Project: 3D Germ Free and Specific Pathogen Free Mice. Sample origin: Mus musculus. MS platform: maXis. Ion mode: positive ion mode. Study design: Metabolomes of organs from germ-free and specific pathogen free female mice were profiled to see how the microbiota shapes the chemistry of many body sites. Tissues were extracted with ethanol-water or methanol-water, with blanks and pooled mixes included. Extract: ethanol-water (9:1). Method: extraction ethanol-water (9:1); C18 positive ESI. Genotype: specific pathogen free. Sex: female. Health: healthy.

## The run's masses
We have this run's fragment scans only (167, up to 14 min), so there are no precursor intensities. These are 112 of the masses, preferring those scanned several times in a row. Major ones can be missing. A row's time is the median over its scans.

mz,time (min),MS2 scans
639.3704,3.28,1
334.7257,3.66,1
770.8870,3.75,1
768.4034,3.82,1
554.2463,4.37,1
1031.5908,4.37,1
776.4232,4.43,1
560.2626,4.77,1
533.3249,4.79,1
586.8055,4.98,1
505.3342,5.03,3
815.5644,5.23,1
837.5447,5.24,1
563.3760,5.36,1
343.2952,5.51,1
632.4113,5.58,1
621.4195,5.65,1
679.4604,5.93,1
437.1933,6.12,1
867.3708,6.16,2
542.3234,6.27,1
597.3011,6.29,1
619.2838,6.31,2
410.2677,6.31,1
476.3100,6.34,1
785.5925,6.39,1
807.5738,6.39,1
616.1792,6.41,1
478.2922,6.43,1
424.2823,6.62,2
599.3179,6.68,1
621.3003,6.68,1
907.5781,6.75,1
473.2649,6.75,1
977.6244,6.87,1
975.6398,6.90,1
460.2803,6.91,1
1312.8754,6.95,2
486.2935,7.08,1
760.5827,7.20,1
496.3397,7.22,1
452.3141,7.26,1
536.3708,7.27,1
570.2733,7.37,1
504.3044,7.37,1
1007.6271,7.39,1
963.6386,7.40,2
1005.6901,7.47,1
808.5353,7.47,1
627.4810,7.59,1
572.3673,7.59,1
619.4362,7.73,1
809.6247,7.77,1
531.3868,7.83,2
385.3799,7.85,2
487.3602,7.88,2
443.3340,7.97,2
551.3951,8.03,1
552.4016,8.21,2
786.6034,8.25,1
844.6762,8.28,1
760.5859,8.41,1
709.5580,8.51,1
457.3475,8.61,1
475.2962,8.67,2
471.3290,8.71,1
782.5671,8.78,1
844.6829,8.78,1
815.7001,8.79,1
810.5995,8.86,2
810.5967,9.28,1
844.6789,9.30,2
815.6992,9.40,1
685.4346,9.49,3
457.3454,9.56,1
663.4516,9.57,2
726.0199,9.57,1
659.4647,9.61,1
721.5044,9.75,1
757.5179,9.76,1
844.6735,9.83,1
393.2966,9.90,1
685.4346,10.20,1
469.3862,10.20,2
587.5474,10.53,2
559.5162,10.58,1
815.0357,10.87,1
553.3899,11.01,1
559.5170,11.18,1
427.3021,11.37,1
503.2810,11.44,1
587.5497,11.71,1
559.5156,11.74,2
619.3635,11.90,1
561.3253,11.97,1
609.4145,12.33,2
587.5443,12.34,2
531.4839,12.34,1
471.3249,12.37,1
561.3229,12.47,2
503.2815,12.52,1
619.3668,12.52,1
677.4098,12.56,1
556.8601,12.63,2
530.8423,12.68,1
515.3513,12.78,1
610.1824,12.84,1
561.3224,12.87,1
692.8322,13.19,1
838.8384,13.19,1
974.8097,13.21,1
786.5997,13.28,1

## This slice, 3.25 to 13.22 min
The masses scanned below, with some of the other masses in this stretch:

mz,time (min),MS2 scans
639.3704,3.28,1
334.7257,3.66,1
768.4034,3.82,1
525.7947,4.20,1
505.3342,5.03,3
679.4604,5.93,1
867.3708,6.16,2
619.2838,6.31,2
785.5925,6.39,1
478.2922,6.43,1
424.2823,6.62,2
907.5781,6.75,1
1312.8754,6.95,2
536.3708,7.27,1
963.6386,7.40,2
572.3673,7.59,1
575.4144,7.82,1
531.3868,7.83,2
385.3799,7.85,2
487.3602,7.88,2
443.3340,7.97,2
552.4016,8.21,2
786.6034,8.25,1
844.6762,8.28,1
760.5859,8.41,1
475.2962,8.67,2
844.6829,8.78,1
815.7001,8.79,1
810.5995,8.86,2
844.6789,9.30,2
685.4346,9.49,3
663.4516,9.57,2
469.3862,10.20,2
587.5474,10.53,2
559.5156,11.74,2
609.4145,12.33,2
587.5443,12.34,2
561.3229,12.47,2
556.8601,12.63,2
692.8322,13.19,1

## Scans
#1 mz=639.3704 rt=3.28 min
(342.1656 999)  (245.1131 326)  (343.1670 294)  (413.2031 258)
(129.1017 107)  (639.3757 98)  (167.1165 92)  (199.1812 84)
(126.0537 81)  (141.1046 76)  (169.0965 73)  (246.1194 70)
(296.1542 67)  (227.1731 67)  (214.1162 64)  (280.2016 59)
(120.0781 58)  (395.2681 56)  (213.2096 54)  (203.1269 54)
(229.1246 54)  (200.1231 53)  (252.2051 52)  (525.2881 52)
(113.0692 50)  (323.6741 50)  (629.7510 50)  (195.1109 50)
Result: C30H51N6O9+; most likely C30H50N6O9 as [M+H]+. No structure assigned. Class: Polypeptides.
Peak formulas, by exact mass: 129.1017 = C6H13N2O+; 169.0965 = C8H13N2O2+; 199.1812 = C11H23N2O+; 203.1269 = C10H19O4+; 280.2016 = C15H26N3O2+; 342.1656 = C15H24N3O6+; 395.2681 = C25H35N2O2+; 413.2031 = C18H29N4O7+; 639.3757 = precursor

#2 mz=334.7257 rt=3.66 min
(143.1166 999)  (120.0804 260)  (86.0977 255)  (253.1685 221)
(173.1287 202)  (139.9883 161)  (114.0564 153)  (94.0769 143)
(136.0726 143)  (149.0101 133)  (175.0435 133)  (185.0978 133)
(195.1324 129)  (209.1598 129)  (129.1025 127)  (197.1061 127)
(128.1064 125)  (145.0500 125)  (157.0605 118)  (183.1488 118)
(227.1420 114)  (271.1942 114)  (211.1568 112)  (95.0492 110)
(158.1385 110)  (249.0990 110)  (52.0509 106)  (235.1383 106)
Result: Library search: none. No formula scored well. Small ions: 129.1025 C6H13N2O+, 120.0804 C8H10N+. Commonly read as 120.0804 (phenylalanine immonium), though other structures fit.

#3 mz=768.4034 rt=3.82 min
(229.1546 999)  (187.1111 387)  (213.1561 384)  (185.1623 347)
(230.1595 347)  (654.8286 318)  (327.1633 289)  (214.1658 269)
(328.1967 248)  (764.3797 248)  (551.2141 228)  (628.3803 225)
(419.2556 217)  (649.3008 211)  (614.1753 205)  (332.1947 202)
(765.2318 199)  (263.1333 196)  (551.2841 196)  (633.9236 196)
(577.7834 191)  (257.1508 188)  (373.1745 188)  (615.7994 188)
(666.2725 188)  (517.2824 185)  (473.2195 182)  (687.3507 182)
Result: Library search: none. No formula scored well.

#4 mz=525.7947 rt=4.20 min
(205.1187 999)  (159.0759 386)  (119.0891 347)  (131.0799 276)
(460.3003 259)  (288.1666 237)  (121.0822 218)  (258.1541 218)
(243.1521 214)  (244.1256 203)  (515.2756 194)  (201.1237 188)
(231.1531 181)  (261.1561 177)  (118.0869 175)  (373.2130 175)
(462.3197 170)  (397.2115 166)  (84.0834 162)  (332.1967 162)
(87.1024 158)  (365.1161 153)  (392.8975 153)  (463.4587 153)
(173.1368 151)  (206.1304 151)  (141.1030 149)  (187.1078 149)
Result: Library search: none. No formula scored well. Small ions: 159.0759 C6H11N2O3+, 141.1030 C7H13N2O+, 118.0869 C5H12NO2+.

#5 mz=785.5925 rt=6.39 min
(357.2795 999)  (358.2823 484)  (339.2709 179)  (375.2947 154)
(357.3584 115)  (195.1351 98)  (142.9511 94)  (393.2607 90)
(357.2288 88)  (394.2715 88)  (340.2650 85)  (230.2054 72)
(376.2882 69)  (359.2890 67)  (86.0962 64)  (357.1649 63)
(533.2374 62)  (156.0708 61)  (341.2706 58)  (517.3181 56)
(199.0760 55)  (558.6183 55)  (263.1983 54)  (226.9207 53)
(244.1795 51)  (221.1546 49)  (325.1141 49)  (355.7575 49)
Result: Composition C48H81O8+; not identified further.
Peak formulas, by exact mass: 199.0760 = C13H11O2+; 221.1546 = C14H21O2+; 341.2706 = C20H37O4+; 357.2288 = C19H33O6+; 357.2795 = C24H37O2+; 517.3181 = C30H45O7+

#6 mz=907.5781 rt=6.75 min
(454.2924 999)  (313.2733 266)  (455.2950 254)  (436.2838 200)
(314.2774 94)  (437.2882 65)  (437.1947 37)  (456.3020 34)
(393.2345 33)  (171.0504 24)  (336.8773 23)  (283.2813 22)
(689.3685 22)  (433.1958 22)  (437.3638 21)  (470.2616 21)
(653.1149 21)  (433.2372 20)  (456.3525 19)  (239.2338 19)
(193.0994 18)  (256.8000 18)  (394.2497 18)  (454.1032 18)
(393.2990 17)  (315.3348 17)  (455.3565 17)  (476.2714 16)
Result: Composition C42H89N2O14P2+; not identified further.
Peak formulas, by exact mass: 313.2733 = C19H37O3+

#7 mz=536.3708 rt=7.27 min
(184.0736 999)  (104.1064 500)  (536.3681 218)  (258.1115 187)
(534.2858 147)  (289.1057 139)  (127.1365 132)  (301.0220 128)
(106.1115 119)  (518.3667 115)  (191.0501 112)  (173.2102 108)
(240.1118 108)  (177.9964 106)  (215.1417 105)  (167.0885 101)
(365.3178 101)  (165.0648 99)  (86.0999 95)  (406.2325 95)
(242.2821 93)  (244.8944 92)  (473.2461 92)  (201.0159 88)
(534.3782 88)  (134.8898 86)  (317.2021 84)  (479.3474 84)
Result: [M+H]+ of LPC 19:1, C27H54NO7P (rule-based lipid annotation).
Peak formulas, by exact mass: 104.1064 = C5H14NO+; 184.0736 = C5H15NO4P+; 201.0159 = C4H10O7P+; 215.1417 = C15H19O+; 365.3178 = C20H46O3P+; 479.3474 = C25H52O6P+ (C2H3NO lost); 536.3681 = precursor

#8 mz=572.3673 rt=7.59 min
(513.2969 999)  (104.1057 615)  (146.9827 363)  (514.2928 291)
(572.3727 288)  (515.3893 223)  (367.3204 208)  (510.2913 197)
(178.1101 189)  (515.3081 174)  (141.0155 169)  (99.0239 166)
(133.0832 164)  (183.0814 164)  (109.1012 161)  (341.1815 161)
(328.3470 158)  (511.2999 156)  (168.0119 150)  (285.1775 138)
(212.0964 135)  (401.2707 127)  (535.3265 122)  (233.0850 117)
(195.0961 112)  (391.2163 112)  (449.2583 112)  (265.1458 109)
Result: Composition C28H56NNaO7P+; not identified further.
Peak formulas, by exact mass: 109.1012 = C8H13+; 141.0155 = C4H6NaO4+; 146.9827 = C2H5NaO4P+; 183.0814 = C13H11O+; 401.2707 = C25H37O4+; 513.2969 = C25H47NaO7P+ (C3H9N lost); 514.2928 = C24H46NNaO7P+ (C4H10 lost); 515.3081 = C25H49NaO7P+ (C3H7N lost); 572.3727 = precursor

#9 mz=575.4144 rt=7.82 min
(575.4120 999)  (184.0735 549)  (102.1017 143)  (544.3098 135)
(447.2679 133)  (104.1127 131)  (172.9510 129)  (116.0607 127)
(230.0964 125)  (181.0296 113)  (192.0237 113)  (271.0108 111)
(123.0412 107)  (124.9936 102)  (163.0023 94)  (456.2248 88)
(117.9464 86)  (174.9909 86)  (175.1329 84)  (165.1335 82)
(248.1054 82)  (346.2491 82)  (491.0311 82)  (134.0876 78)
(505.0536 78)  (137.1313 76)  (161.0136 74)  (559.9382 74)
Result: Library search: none. No formula scored well. Small ions: 102.1017 C4H12N3+.

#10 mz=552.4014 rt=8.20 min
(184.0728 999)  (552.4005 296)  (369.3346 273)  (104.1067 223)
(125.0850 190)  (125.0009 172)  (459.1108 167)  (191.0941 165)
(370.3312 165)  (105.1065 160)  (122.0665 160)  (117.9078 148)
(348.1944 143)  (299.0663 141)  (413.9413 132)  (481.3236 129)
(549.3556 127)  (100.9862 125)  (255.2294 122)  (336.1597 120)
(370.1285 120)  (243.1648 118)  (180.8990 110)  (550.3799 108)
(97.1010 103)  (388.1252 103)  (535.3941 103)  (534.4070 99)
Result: Fragments are those of a lysophosphatidylcholine. Mass fits LPC 20:0, C28H58NO7P, as [M+H]+.
Peak formulas, by exact mass: 97.1010 = C7H13+; 100.9862 = C3HO4+; 104.1067 = C5H14NO+; 184.0728 = C5H15NO4P+; 191.0941 = C11H13NO2+•; 369.3346 = C23H45O3+; 370.3312 = C22H44NO3+; 552.4005 = precursor

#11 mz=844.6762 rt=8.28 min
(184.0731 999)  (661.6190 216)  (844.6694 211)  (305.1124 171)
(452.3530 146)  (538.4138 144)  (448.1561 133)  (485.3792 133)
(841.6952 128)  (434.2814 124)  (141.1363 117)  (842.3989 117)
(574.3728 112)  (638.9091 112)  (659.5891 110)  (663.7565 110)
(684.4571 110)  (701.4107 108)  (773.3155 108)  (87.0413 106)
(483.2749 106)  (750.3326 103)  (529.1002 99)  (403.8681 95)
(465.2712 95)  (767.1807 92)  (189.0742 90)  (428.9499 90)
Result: Fragments are those of a phosphatidylcholine. Mass fits PC 40:1, C48H94NO8P, as [M+H]+. Sum composition; the individual chains are not resolved.
Peak formulas, by exact mass: 184.0731 = C5H15NO4P+; 434.2814 = C25H41NO3P+; 452.3530 = C30H46NO2+; 538.4138 = C32H59O4P+•; 661.6190 = C46H79NO+•; 844.6694 = precursor

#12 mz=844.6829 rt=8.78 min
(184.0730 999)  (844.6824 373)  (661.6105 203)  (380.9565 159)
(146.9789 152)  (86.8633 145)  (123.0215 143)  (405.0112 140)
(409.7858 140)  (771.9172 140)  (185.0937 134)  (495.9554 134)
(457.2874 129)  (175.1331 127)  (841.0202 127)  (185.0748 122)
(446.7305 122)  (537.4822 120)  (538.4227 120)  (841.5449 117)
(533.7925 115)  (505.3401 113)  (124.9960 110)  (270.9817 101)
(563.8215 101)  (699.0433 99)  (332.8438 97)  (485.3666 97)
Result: Tentative composition C48H95NO8P+. This scan alone may not settle the call.

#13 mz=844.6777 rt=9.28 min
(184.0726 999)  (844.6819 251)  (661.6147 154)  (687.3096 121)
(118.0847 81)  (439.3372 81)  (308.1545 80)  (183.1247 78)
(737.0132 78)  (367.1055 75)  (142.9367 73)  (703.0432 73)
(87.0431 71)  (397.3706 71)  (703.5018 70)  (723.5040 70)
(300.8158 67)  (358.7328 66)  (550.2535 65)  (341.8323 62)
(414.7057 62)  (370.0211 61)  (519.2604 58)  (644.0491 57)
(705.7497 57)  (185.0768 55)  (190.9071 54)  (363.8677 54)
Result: [M+H]+ of PC 40:1, C48H94NO8P (rule-based lipid annotation).
Peak formulas, by exact mass: 87.0431 = C4H7O2+; 184.0726 = C5H15NO4P+; 439.3372 = C33H43+; 661.6147 = C43H81O4+; 844.6819 = precursor

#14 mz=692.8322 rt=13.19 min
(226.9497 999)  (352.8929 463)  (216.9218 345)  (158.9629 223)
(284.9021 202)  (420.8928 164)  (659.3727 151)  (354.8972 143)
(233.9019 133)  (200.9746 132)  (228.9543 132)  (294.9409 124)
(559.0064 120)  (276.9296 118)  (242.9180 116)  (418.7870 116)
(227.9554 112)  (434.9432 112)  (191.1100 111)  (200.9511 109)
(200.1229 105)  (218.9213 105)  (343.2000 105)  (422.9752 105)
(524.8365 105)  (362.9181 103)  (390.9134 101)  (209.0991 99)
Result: Likely inorganic or metal-containing ion.

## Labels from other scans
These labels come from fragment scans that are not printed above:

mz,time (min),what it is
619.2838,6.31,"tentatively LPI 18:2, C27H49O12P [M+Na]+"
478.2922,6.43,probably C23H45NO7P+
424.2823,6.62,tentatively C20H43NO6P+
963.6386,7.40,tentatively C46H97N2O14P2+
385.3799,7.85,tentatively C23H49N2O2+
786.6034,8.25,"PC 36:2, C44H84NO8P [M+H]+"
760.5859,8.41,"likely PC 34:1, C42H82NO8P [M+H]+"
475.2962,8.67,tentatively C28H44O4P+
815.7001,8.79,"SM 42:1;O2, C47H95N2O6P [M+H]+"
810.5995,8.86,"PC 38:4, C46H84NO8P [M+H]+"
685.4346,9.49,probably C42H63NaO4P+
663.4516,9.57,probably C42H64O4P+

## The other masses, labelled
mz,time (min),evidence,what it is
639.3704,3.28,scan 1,probably C30H50N6O9 [M+H]+
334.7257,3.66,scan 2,no label
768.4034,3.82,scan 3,no label
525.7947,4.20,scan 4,no label
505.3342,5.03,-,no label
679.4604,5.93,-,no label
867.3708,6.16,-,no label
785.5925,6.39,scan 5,C48H81O8+
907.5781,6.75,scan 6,C42H89N2O14P2+
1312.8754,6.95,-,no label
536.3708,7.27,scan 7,"LPC 19:1, C27H54NO7P [M+H]+"
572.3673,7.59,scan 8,C28H56NNaO7P+
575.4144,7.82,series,"probably an ethoxylated polymer, one of a series with steps of C2H4O"
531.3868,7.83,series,"probably an ethoxylated polymer, one of a series with steps of C2H4O"
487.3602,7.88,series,"probably an ethoxylated polymer, one of a series with steps of C2H4O"
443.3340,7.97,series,"probably an ethoxylated polymer, one of a series with steps of C2H4O"
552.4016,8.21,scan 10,"LPC 20:0, C28H58NO7P [M+H]+"
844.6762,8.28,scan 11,"PC 40:1, C48H94NO8P [M+H]+"
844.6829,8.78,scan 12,tentatively C48H95NO8P+
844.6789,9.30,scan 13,"PC 40:1, C48H94NO8P [M+H]+"
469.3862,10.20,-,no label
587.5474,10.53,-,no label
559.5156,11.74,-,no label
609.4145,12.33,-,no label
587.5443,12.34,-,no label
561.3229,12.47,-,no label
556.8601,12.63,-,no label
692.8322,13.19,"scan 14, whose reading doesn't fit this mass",no label